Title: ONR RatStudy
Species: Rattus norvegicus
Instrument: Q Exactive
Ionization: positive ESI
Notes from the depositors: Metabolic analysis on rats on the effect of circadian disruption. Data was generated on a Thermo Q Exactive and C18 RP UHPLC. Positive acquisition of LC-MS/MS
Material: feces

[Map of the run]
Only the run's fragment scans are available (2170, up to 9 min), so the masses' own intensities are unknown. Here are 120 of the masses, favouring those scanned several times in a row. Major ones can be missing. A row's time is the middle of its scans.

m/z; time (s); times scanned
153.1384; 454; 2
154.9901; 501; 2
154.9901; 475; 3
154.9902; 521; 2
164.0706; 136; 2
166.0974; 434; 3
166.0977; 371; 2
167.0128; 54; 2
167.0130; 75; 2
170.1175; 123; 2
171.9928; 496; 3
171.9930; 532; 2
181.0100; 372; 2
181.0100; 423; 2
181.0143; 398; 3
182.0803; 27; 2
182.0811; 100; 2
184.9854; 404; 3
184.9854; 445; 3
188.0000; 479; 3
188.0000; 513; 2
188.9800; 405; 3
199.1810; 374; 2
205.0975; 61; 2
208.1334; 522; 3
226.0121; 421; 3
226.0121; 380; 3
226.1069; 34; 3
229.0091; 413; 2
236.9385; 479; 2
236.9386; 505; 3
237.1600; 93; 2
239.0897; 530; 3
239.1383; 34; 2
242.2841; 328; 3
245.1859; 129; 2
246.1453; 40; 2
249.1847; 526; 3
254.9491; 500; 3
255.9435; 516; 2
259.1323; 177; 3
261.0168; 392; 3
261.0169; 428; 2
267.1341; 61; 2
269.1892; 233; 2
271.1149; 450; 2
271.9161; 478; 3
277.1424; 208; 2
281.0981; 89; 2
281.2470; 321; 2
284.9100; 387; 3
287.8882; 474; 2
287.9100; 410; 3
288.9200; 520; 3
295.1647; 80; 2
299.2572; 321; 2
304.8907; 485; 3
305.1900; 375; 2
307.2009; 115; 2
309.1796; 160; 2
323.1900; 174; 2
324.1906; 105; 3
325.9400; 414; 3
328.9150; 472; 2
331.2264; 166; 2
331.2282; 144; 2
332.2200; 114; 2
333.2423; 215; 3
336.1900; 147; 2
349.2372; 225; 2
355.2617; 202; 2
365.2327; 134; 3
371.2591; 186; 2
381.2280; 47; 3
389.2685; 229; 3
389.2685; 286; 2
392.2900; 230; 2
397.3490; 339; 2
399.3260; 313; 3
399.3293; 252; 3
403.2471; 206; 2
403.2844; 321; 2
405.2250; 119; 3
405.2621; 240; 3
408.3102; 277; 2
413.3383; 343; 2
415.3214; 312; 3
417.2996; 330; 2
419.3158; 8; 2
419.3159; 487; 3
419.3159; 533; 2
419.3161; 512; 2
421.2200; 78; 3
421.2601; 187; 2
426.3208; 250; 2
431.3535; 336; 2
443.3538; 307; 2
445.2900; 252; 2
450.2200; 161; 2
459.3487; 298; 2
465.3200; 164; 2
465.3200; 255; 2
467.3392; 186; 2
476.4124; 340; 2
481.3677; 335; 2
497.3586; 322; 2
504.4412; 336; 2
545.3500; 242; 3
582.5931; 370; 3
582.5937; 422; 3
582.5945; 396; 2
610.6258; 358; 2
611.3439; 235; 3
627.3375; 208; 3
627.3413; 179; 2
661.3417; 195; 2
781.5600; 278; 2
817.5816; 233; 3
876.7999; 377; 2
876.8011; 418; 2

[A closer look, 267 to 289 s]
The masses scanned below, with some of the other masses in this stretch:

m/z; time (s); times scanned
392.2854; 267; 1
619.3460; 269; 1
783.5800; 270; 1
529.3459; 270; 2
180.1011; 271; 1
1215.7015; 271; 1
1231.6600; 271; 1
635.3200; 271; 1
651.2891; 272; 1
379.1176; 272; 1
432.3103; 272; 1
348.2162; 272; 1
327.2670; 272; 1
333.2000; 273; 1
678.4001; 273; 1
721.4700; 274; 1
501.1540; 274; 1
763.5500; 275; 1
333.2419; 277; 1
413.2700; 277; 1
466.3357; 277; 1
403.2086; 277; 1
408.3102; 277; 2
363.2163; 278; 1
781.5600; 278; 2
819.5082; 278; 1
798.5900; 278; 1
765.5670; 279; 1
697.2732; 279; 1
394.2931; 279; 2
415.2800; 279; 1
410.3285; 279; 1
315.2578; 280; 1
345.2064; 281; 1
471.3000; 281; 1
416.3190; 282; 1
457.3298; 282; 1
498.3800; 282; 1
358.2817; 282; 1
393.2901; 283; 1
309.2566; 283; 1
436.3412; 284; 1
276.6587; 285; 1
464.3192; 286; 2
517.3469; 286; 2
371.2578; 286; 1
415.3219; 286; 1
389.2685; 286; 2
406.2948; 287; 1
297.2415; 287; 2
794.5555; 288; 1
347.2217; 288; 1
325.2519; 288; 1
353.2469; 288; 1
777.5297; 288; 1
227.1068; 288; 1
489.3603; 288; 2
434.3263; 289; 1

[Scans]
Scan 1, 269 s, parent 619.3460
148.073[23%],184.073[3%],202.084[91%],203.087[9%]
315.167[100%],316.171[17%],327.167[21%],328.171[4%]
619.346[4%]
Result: [M+Na]+ of C33H48N4O6, probably Stercobilinogen, CCC1C(=O)NC(Cc2[nH]c(Cc3[nH]c(CC4NC(=O)C(C)C4CC)c(C)c3CCC(=O)O)c(CCC(=O)O)c2C)C1C. Confidence 0.77.
Possible structures for C33H48N4O6 [M+Na]+ (probability):
- Stercobilinogen, CCC1C(=O)NC(Cc2[nH]c(Cc3[nH]c(CC4NC(=O)C(C)C4CC)c(C)c3CCC(=O)O)c(CCC(=O)O)c2C)C1C, p=77%
- not listed, p=23%
Peaks:
- 619.346 = precursor
- 148.073 = C7H11NNaO+

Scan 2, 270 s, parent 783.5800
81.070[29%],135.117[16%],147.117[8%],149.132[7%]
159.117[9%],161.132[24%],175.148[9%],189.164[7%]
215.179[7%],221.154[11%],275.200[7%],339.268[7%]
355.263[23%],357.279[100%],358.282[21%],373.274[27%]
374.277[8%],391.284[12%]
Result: Ion formula probably C48H79O8+. Confidence 0.58.
Possible structures for C48H78O8 [M+H]+ (probability):
- CC(CCC(=O)O)C1CCC2C3C(O)CC4CC(OC(=O)CCC(C)C5CCC6C7C(O)CC8CC(O)CCC8(C)C7CC(O)C56C)CCC4(C)C3CCC12C, p=8%
- CC(CCC(=O)OC1CCC2(C)C(C1)CC(O)C1C2CC(O)C2(C)C(C(C)CCC(=O)O)CCC12)C1CCC2C3CCC4CC(O)CCC4(C)C3CC(O)C12C, p=3%
- not listed, p=89%
Peaks:
- 391.284 = C24H39O4+
- 373.274 = C24H37O3+
- 357.279 = C24H37O2+
- 355.263 = C24H35O2+
- 339.268 = C24H35O+
- 275.200 = C18H27O2+
- 221.154 = C14H21O2+
- 215.179 = C16H23+
- 189.164 = C14H21+
- 175.148 = C13H19+
- 161.132 = C12H17+
- 159.117 = C12H15+
- 149.132 = C11H17+
- 147.117 = C11H15+
- 135.117 = C10H15+
- 81.070 = C6H9+

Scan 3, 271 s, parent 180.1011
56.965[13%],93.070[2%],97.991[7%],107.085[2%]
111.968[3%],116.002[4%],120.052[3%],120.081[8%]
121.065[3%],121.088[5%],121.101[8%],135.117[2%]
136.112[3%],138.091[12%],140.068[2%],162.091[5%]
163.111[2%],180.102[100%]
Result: The ion is C10H14NO2+. Confidence 0.99.
Peaks:
- 180.102 = precursor
- 162.091 = C10H12NO+ (H2O lost)
- 138.091 = C8H12NO+ (C2H2O lost)
- 136.112 = C9H14N+ (CO2 lost)
- 121.065 = C8H9O+ (C2H5NO lost)
- 120.081 = C8H10N+ (C2H4O2 lost)
- 107.085 = C8H11+ (C2H3NO2 lost)
- 93.070 = C7H9+ (C3H5NO2 lost)

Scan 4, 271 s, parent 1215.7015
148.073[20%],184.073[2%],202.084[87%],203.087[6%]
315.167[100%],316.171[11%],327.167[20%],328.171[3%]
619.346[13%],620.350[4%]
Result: Elutes with scan 1, and the two masses fit one molecule, C33H48N4O6, as [M+Na]+ there and [2M+Na]+ here. The ion is then C66H96N8NaO12+.
Peaks:
- 148.073 = C7H11NNaO+

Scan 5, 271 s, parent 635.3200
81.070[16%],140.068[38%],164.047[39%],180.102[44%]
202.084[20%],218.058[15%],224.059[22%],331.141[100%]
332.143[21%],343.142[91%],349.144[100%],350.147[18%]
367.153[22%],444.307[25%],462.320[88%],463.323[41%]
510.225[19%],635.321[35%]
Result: Comes out with scan 1, and the two masses fit one molecule, C33H48N4O6, as [M+Na]+ there and [M+K]+ here. From this scan alone: By mass alone: 81.070 C6H9+.

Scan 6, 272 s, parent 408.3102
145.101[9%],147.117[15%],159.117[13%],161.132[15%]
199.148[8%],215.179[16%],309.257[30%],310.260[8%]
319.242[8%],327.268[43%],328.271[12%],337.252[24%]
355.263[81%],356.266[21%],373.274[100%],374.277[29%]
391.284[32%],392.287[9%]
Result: [M+NH4]+ of C24H38O4; best candidate, uncertain: 12-Ketolithocholic acid, CC(CCC(=O)O)C1CCC2C3CCC4CC(O)CCC4(C)C3CC(=O)C12C. Confidence 0.57. Likely class: Steroids and steroid derivatives.
Possible structures for C24H38O4 [M+NH4]+ (probability):
- 12-Ketolithocholic acid, CC(CCC(=O)O)C1CCC2C3CCC4CC(O)CCC4(C)C3CC(=O)C12C, p=57%
- 7beta-Hydroxy-12-oxo-5beta-cholan-24-oic Acid, CC(CCC(=O)O)C1CCC2C3C(O)CC4CCCCC4(C)C3CC(=O)C12C, p=7%
- 3a,7k-chenodeoxy-cholic-acid, CC(CCC(=O)O)C1CCC2C3C(=O)CC4CC(O)CCC4(C)C3CCC12C, p=6%
- not listed, p=30%
Peaks:
- 391.284 = C24H39O4+ (NH3 lost)
- 373.274 = C24H37O3+ (H2O + NH3 lost)
- 355.263 = C24H35O2+ (2 H2O + NH3 lost)
- 337.252 = C24H33O+
- 327.268 = C23H35O+
- 319.242 = C24H31+
- 309.257 = C23H33+
- 215.179 = C16H23+ (C8H19NO4 lost)
- 199.148 = C15H19+
- 161.132 = C12H17+
- 159.117 = C12H15+
- 147.117 = C11H15+
- 145.101 = C11H13+

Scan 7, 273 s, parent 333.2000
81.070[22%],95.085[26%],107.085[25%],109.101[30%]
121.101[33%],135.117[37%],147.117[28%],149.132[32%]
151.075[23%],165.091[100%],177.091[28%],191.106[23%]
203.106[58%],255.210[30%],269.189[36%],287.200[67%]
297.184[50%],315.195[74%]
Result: By mass alone: 149.132 C11H17+, 147.117 C11H15+, 135.117 C10H15+, 109.101 C8H13+, 107.085 C8H11+, 95.085 C7H11+, 81.070 C6H9+.

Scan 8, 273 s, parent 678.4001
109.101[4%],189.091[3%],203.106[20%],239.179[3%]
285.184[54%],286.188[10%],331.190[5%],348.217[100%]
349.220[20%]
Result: Ion formula probably C40H56NO8+. Another ion of the same compound would help confirm this. Confidence 0.60.
Peaks:
- 348.217 = C20H30NO4+
- 331.190 = C20H27O4+
- 285.184 = C19H25O2+
- 203.106 = C13H15O2+
- 109.101 = C8H13+

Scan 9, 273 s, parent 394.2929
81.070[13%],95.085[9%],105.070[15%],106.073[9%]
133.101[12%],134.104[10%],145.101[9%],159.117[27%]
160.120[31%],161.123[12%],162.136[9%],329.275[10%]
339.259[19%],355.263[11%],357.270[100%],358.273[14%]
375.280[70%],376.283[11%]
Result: By mass alone: 159.117 C12H15+, 145.101 C11H13+, 105.070 C8H9+, 95.085 C7H11+, 81.070 C6H9+.

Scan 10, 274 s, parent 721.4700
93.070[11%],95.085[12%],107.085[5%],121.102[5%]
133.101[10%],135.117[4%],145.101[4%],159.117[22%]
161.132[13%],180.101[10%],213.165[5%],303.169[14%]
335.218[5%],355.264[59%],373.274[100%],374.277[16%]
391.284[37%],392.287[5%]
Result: By mass alone: 161.132 C12H17+, 159.117 C12H15+, 95.085 C7H11+, 93.070 C7H9+.

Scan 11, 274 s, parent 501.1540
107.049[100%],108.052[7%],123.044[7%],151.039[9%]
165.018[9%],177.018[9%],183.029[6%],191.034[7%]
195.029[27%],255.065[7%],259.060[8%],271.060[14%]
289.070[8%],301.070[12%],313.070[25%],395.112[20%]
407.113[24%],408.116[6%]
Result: C29H25O8+; most likely C29H24O8 as [M+H]+. No structure assigned. Confidence 0.97. Likely class: Diarylheptanoids.
Possible structures for C29H24O8 [M+H]+ (probability):
- gericudranin D, O=C1c2c(O)c(Cc3ccc(O)cc3)c(O)c(Cc3ccc(O)cc3)c2OC(c2ccc(O)cc2)C1O, p=13%
- not listed, p=87%
Peaks:
- 407.113 = C23H19O7+ (C6H6O lost)
- 395.112 = C22H19O7+ (C7H6O lost)
- 313.070 = C17H13O6+ (C12H12O2 lost)
- 301.070 = C16H13O6+
- 289.070 = C15H13O6+
- 271.060 = C15H11O5+
- 259.060 = C14H11O5+
- 255.065 = C15H11O4+
- 195.029 = C9H7O5+
- 191.034 = C10H7O4+
- 183.029 = C8H7O5+
- 177.018 = C9H5O4+
- 165.018 = C8H5O4+
- 151.039 = C8H7O3+
- 123.044 = C7H7O2+
- 107.049 = C7H7O+

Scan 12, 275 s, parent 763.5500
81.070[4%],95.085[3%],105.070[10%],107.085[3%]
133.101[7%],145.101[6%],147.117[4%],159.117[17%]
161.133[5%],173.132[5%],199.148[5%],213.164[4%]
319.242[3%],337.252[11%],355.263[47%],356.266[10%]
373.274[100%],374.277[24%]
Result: By mass alone: 161.133 C12H17+, 159.117 C12H15+, 145.101 C11H13+, 105.070 C8H9+.

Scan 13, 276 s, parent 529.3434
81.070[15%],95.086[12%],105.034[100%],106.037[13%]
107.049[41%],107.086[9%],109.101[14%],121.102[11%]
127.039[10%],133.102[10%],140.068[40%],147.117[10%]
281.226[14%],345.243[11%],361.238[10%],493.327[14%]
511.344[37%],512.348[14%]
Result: By mass alone: 147.117 C11H15+, 109.101 C8H13+, 107.086 C8H11+, 95.086 C7H11+, 81.070 C6H9+.

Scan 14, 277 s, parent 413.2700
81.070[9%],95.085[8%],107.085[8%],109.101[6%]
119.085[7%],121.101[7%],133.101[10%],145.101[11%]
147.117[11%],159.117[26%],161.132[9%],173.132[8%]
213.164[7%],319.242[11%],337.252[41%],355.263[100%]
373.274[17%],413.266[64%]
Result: C26H37O4+ fits the precursor's mass; [M+H]+ of C26H36O4. Structure not assigned.
Peaks:
- 413.266 = precursor
- 355.263 = C24H35O2+ (C2H2O2 lost)
- 337.252 = C24H33O+ (C2H4O3 lost)
- 319.242 = C24H31+ (C2H6O4 lost)
- 213.164 = C16H21+
- 173.132 = C13H17+
- 161.132 = C12H17+
- 159.117 = C12H15+
- 147.117 = C11H15+
- 145.101 = C11H13+
- 119.085 = C9H11+
- 109.101 = C8H13+
- 107.085 = C8H11+
- 95.085 = C7H11+
- 81.070 = C6H9+

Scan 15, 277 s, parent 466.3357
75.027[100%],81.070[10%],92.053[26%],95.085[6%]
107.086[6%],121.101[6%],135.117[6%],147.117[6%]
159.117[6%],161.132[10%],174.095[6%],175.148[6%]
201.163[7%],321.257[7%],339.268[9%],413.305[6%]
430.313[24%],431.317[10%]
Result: Tentatively CSCCNC(=O)CCC(C)C1CCC2C3CCC4CC(O)CCC4(C)C3CC(O)C12C or a related isomer (C27H47NO3S, [M+H]+). Confidence 0.52. Likely class: Steroids and steroid derivatives. This scan alone may not settle the call.
Possible structures for C27H47NO3S [M+H]+ (probability):
- CSCCNC(=O)CCC(C)C1CCC2C3CCC4CC(O)CCC4(C)C3CC(O)C12C, p=39%
- CSCCNC(=O)CCC(C)C1CCC2C3C(O)CC4CC(O)CCC4(C)C3CCC12C, p=17%
- not listed, p=44%
Peaks:
- 430.313 = C27H44NOS+ (2 H2O lost)
- 339.268 = C24H35O+
- 321.257 = C24H33+
- 201.163 = C15H21+
- 175.148 = C13H19+
- 174.095 = C8H16NOS+
- 161.132 = C12H17+
- 159.117 = C12H15+
- 147.117 = C11H15+
- 135.117 = C10H15+
- 107.086 = C8H11+
- 95.085 = C7H11+
- 92.053 = C3H10NS+
- 81.070 = C6H9+
- 75.027 = C3H7S+

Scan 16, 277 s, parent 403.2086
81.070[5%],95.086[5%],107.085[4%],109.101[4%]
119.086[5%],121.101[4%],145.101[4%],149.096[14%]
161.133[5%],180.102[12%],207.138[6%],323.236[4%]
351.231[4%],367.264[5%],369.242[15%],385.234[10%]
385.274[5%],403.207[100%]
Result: Ion formula probably C21H32NaO6+. This scan alone may not settle the call. Confidence 0.68.
Peaks:
- 403.207 = precursor
- 207.138 = C13H19O2+ (C8H13NaO4 lost)
- 161.133 = C12H17+
- 149.096 = C10H13O+
- 145.101 = C11H13+
- 119.086 = C9H11+
- 109.101 = C8H13+
- 107.085 = C8H11+
- 95.086 = C7H11+
- 81.070 = C6H9+

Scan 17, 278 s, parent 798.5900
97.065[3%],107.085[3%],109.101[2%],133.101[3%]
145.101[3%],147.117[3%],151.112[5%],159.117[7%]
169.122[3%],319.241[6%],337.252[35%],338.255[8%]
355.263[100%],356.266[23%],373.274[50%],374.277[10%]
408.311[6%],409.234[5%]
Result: Tentatively 7alpha-hydroxy-3-oxo-5beta-cholan-24-oate, CC(CCC(=O)O)C1CCC2C3C(O)CC4CC(=O)CCC4(C)C3CCC12C or a related isomer (C24H38O4, [2M+NH4]+). Another ion of the same compound would help confirm this. Confidence 0.62.
Peaks:
- 409.234 = C26H33O4+
- 408.311 = C24H42NO4+
- 373.274 = C24H37O3+
- 355.263 = C24H35O2+
- 337.252 = C24H33O+
- 319.241 = C24H31+
- 159.117 = C12H15+
- 151.112 = C10H15O+

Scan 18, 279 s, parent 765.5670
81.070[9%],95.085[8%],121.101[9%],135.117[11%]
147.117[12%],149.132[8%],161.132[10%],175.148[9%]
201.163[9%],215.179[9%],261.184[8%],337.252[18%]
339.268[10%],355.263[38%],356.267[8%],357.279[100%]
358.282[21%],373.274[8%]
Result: Tentatively CC(CCC(=O)OC1CCC2(C)C(C1)CC(O)C1C2CCC2(C)C(C(C)CCC(=O)O)CCC12)C1CCC2C3C(=O)CC4CC(O)CCC4(C)C3CCC12C or a related isomer (C48H76O7, [M+H]+). Confidence 0.51. Likely class: Steroids and steroid derivatives. This scan alone may not settle the call.
Possible structures (probability):
- CC(CCC(=O)OC1CCC2(C)C(C1)CC(O)C1C2CCC2(C)C(C(C)CCC(=O)O)CCC12)C1CCC2C3C(=O)CC4CC(O)CCC4(C)C3CCC12C as [M+H]+, p=22%
- CC(CCC(=O)O)C1CCC2C3C(O)CC4CC(OC(=O)CCC(C)C5CCC6C7C(O)CC8CC(O)CCC8(C)C7CC(O)C56C)CCC4(C)C3CCC12C as [M+H-H2O]+, p=7%
- CC(CCC(=O)OC1CCC2(C)C(CCC3C2CC(O)C2(C)C(C(C)CCC(=O)O)CCC32)C1)C1CCC2C3CCC4CC(O)CCC4(C)C3CC(=O)C12C as [M+H]+, p=4%
- not listed, p=67%
Peaks:
- 373.274 = C24H37O3+
- 357.279 = C24H37O2+
- 355.263 = C24H35O2+
- 339.268 = C24H35O+
- 337.252 = C24H33O+
- 261.184 = C17H25O2+
- 215.179 = C16H23+
- 201.163 = C15H21+
- 175.148 = C13H19+
- 161.132 = C12H17+
- 149.132 = C11H17+
- 147.117 = C11H15+
- 135.117 = C10H15+
- 95.085 = C7H11+
- 81.070 = C6H9+

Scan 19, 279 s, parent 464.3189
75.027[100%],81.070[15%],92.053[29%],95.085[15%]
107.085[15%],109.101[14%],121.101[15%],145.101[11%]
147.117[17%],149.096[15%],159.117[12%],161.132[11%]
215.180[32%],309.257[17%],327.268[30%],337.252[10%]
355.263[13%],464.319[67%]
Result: C27H46NO3S+; most likely C27H45NO3S as [M+H]+. No structure assigned. Confidence 0.71.
Possible structures for C27H45NO3S [M+H]+ (probability):
- CSCCNC(=O)CCC(C)C1CCC2C3CCC4CC(O)CCC4(C)C3CC(=O)C12C (in silico), p=12%
- not listed, p=88%
Peaks:
- 464.319 = precursor
- 355.263 = C24H35O2+
- 337.252 = C24H33O+
- 327.268 = C23H35O+ (C4H11NO2S lost)
- 309.257 = C23H33+
- 215.180 = C16H23+
- 161.132 = C12H17+
- 159.117 = C12H15+
- 149.096 = C10H13O+
- 147.117 = C11H15+
- 145.101 = C11H13+
- 109.101 = C8H13+
- 107.085 = C8H11+
- 95.085 = C7H11+
- 92.053 = C3H10NS+
- 81.070 = C6H9+
- 75.027 = C3H7S+

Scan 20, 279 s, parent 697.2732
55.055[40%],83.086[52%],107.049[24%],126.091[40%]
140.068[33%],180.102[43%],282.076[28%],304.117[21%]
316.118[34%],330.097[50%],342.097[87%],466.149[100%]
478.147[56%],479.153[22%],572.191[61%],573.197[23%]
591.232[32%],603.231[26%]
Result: By mass alone: 83.086 C6H11+, 55.055 C4H7+.

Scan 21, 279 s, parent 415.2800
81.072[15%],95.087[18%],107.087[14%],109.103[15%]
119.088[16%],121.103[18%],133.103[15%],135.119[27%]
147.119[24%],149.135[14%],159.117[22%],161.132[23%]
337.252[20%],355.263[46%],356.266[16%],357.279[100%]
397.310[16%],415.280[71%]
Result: Tentatively Hyodeoxycholic acid, CC(CCC(=O)O)C1CCC2C3CC(O)C4CC(O)CCC4(C)C3CCC12C or a related isomer (C24H40O4, [M+Na]+). Confidence 0.61. Likely class: Steroids and steroid derivatives. Another ion of the same compound would help confirm this.
Peaks:
- 415.280 = precursor
- 161.132 = C12H17+
- 159.117 = C12H15+

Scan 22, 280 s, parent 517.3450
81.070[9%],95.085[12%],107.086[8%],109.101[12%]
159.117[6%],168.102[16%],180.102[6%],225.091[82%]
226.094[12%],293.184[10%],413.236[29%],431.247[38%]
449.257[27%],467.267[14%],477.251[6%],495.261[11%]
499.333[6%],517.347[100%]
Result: By mass alone: 159.117 C12H15+, 109.101 C8H13+, 107.086 C8H11+, 95.085 C7H11+, 81.070 C6H9+. Formula candidates: C33H45N2O3+ 0.12.

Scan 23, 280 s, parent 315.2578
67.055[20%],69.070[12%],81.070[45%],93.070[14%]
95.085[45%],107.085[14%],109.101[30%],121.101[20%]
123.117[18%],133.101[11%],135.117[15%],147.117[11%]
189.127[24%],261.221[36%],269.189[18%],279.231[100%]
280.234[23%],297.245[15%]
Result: By mass alone: 123.117 C9H15+, 109.101 C8H13+, 107.085 C8H11+, 95.085 C7H11+, 93.070 C7H9+, 81.070 C6H9+, 69.070 C5H9+, 67.055 C5H7+.

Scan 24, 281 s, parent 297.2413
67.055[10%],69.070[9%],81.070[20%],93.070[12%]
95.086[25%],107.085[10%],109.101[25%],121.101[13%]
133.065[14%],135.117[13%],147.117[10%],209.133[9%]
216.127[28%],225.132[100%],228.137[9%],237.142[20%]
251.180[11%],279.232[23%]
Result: The ion is C18H33O3+. Confidence 0.91.
Peaks:
- 279.232 = C18H31O2+ (H2O lost)
- 147.117 = C11H15+
- 135.117 = C10H15+ (C8H18O3 lost)
- 133.065 = C9H9O+
- 109.101 = C8H13+ (C10H20O3 lost)
- 107.085 = C8H11+ (C10H22O3 lost)
- 95.086 = C7H11+
- 93.070 = C7H9+
- 81.070 = C6H9+
- 69.070 = C5H9+
- 67.055 = C5H7+

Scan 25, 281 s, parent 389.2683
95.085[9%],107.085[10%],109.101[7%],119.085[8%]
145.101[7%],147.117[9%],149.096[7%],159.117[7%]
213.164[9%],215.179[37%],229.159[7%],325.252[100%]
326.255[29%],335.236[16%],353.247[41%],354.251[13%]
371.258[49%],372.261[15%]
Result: Tentatively 3,12-Diketocholanic acid, CC(CCC(=O)O)C1CCC2C3CCC4CC(=O)CCC4(C)C3CC(=O)C12C or a related isomer (C24H36O4, [M+H]+). Confidence 0.52. Likely class: Steroids and steroid derivatives.
Possible structures for C24H36O4 [M+H]+ (probability):
- 3,12-Diketocholanic acid, CC(CCC(=O)O)C1CCC2C3CCC4CC(=O)CCC4(C)C3CC(=O)C12C, p=40%
- 7,12-Dioxo-5beta-cholan-24-oic acid, CC(CCC(=O)O)C1CCC2C3C(=O)CC4CCCCC4(C)C3CC(=O)C12C, p=4%
- not listed, p=56%
Peaks:
- 371.258 = C24H35O3+ (H2O lost)
- 353.247 = C24H33O2+ (2 H2O lost)
- 335.236 = C24H31O+ (3 H2O lost)
- 325.252 = C23H33O+ (CH2O2 + H2O lost)
- 229.159 = C16H21O+ (C8H16O3 lost)
- 215.179 = C16H23+ (C8H14O4 lost)
- 213.164 = C16H21+ (C8H16O4 lost)
- 159.117 = C12H15+
- 149.096 = C10H13O+
- 147.117 = C11H15+
- 145.101 = C11H13+
- 119.085 = C9H11+
- 109.101 = C8H13+
- 107.085 = C8H11+
- 95.085 = C7H11+

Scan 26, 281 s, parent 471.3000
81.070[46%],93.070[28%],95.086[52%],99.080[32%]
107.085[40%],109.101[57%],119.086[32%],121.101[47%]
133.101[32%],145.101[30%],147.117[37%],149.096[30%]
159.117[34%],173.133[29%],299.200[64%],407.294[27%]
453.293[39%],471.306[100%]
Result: Formula candidates: C31H39N2O2+ 0.51. If right, neutral C31H38N2O2, [M+H]+. Assuming C31H39N2O2+: fragments: 453.293 C31H37N2O+, 299.200 C20H27O2+, 173.133 C13H17+, 159.117 C12H15+, 149.096 C10H13O+, 147.117 C11H15+, 145.101 C11H13+, 119.086 C9H11+, 109.101 C8H13+, 107.085 C8H11+, 99.080 C6H11O+, 95.086 C7H11+, 93.070 C7H9+, 81.070 C6H9+.

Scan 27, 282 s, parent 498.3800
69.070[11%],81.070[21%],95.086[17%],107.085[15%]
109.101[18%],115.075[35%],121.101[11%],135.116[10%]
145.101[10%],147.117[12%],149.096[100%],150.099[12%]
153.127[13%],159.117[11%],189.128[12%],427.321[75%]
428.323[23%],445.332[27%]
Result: Tentatively Brassinolide, CC(C)C(C)C(O)C(O)C(C)C1CCC2C3COC(=O)C4CC(O)C(O)CC4(C)C3CCC12C or a related isomer (C28H48O6, [M+NH4]+). Confidence 0.60.
Possible structures for C28H48O6 [M+NH4]+ (probability):
- Brassinolide, CC(C)C(C)C(O)C(O)C(C)C1CCC2C3COC(=O)C4CC(O)C(O)CC4(C)C3CCC12C, p=36%
- not listed, p=64%
Peaks:
- 445.332 = C28H45O4+ (2 H2O + NH3 lost)
- 427.321 = C28H43O3+
- 189.128 = C13H17O+
- 159.117 = C12H15+
- 153.127 = C10H17O+
- 149.096 = C10H13O+
- 147.117 = C11H15+
- 145.101 = C11H13+
- 135.116 = C10H15+
- 115.075 = C6H11O2+
- 109.101 = C8H13+
- 107.085 = C8H11+
- 95.086 = C7H11+
- 81.070 = C6H9+
- 69.070 = C5H9+

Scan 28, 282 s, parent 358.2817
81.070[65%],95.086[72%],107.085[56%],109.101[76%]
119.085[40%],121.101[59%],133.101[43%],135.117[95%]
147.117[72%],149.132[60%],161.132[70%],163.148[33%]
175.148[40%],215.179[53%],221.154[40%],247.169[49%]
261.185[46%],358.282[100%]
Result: By mass alone: 163.148 C12H19+, 161.132 C12H17+, 149.132 C11H17+, 147.117 C11H15+, 135.117 C10H15+, 119.085 C9H11+, 109.101 C8H13+, 107.085 C8H11+, 95.086 C7H11+, 81.070 C6H9+.

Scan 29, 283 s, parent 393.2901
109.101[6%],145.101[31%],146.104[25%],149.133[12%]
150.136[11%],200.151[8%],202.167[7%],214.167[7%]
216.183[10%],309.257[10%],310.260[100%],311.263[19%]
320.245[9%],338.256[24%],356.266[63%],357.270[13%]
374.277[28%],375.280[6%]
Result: By mass alone: 149.133 C11H17+, 145.101 C11H13+, 109.101 C8H13+.

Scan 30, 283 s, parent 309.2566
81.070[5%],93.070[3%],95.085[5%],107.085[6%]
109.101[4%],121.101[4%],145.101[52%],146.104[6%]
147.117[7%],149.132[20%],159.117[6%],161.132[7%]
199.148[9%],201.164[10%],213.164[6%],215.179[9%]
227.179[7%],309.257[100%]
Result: Ion formula probably C23H33+. Possibly formed in the source. Confidence 0.89.
Peaks:
- 309.257 = precursor
- 227.179 = C17H23+ (C6H10 lost)
- 215.179 = C16H23+ (C7H10 lost)
- 213.164 = C16H21+ (C7H12 lost)
- 201.164 = C15H21+ (C8H12 lost)
- 199.148 = C15H19+ (C8H14 lost)
- 161.132 = C12H17+ (C11H16 lost)
- 159.117 = C12H15+ (C11H18 lost)
- 149.132 = C11H17+ (C12H16 lost)
- 147.117 = C11H15+ (C12H18 lost)
- 145.101 = C11H13+ (C12H20 lost)
- 109.101 = C8H13+
- 107.085 = C8H11+
- 95.085 = C7H11+
- 93.070 = C7H9+
- 81.070 = C6H9+

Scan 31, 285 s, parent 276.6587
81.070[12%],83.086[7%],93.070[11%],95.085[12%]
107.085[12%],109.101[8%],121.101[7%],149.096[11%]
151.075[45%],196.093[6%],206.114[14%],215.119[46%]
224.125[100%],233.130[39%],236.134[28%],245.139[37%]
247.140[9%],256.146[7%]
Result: No annotation.

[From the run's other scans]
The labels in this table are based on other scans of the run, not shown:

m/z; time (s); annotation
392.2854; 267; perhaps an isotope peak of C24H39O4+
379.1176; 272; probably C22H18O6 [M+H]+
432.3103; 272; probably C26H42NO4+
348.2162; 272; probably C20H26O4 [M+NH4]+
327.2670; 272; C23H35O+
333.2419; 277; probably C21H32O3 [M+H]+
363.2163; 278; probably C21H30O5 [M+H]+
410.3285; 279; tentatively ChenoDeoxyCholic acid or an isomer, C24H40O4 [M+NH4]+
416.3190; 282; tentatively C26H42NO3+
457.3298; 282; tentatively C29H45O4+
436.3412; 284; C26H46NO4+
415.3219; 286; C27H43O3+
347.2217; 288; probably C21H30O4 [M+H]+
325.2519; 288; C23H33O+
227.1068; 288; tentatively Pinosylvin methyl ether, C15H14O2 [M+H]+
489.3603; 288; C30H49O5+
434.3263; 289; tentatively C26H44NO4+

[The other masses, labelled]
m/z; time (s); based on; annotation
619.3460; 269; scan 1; likely Stercobilinogen, C33H48N4O6 [M+Na]+
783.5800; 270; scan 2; tentatively C48H79O8+
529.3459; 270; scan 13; unlabelled
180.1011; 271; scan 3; C10H14NO2+
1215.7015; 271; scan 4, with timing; probably [2M+Na]+ of the molecule that gives 619.3460 (likely Stercobilinogen)
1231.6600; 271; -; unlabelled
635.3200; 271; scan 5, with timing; probably [M+K]+ of the molecule that gives 619.3460 (likely Stercobilinogen)
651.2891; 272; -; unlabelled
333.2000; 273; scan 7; unlabelled
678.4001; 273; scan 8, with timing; probably [2M+NH4]+ of the molecule that gives 348.2162 (C20H26O4)
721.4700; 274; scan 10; unlabelled
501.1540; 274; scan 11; probably C29H24O8 [M+H]+
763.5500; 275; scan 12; unlabelled
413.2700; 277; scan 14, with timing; probably C26H36O4 [M+H]+, though it may just be [M+Na]+ of the molecule that gives 798.5900 (tentatively 7alpha-hydroxy-3-oxo-5beta-cholan-24-oate or an isomer)
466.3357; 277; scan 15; tentatively CSCCNC(=O)CCC(C)C1CCC2C3CCC4CC(O)CCC4(C)C3CC(O)C12C or an isomer, C27H47NO3S [M+H]+
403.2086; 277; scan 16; tentatively C21H32NaO6+
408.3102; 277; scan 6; tentatively 12-Ketolithocholic acid, C24H38O4 [M+NH4]+
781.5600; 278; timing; probably [2M+H]+ of the molecule that gives 408.3102 (tentatively 12-Ketolithocholic acid)
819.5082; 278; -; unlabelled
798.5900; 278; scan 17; tentatively 7alpha-hydroxy-3-oxo-5beta-cholan-24-oate or an isomer, C24H38O4 [2M+NH4]+
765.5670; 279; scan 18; tentatively CC(CCC(=O)OC1CCC2(C)C(C1)CC(O)C1C2CCC2(C)C(C(C)CCC(=O)O)CCC12)C1CCC2C3C(=O)CC4CC(O)CCC4(C)C3CCC12C or an isomer, C48H76O7 [M+H]+
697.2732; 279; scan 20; unlabelled
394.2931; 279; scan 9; unlabelled
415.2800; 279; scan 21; tentatively Hyodeoxycholic acid or an isomer, C24H40O4 [M+Na]+
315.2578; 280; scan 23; unlabelled
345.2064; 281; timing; probably [M+H-H2O]+ of the molecule that gives 363.2163 (C21H30O5)
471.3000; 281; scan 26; unlabelled
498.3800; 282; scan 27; tentatively Brassinolide or an isomer, C28H48O6 [M+NH4]+
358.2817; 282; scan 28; unlabelled
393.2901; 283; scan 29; unlabelled
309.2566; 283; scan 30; tentatively C23H33+
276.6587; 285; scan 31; unlabelled
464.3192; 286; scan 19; probably C27H45NO3S [M+H]+
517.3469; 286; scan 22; unlabelled
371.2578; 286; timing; probably [M+H-H2O]+ of the molecule that gives 389.2685 (tentatively 3,12-Diketocholanic acid or an isomer)
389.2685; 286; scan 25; tentatively 3,12-Diketocholanic acid or an isomer, C24H36O4 [M+H]+
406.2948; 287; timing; probably [M+NH4]+ of the molecule that gives 389.2685 (tentatively 3,12-Diketocholanic acid or an isomer)
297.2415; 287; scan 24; C18H33O3+
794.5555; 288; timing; probably [2M+NH4]+ of the molecule that gives 389.2685 (tentatively 3,12-Diketocholanic acid or an isomer)
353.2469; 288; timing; probably [M+H-2H2O]+ of the molecule that gives 389.2685 (tentatively 3,12-Diketocholanic acid or an isomer)
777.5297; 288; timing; probably [2M+H]+ of the molecule that gives 389.2685 (tentatively 3,12-Diketocholanic acid or an isomer)

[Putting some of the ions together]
- At 269 s, 3 masses probably come from one molecule, likely Stercobilinogen (C33H48N4O6): 619.3460 [M+Na]+, 635.3200 [M+K]+ and 1215.7015 [2M+Na]+.
- At 272 s, 2 masses probably come from one molecule, C20H26O4: 348.2162 [M+NH4]+ and 678.4001 [2M+NH4]+.
- At 277 s, 2 masses probably come from one molecule, tentatively 12-Ketolithocholic acid (C24H38O4): 408.3102 [M+NH4]+ and 781.5600 [2M+H]+.
- At 278 s, 2 masses probably come from one molecule, C21H30O5: 363.2163 [M+H]+ and 345.2064 [M+H-H2O]+.
- At 286 s, 6 masses probably come from one molecule, tentatively 3,12-Diketocholanic acid or an isomer (C24H36O4): 389.2685 [M+H]+, 406.2948 [M+NH4]+, 371.2578 [M+H-H2O]+, 353.2469 [M+H-2H2O]+, 777.5297 [2M+H]+ and 794.5555 [2M+NH4]+.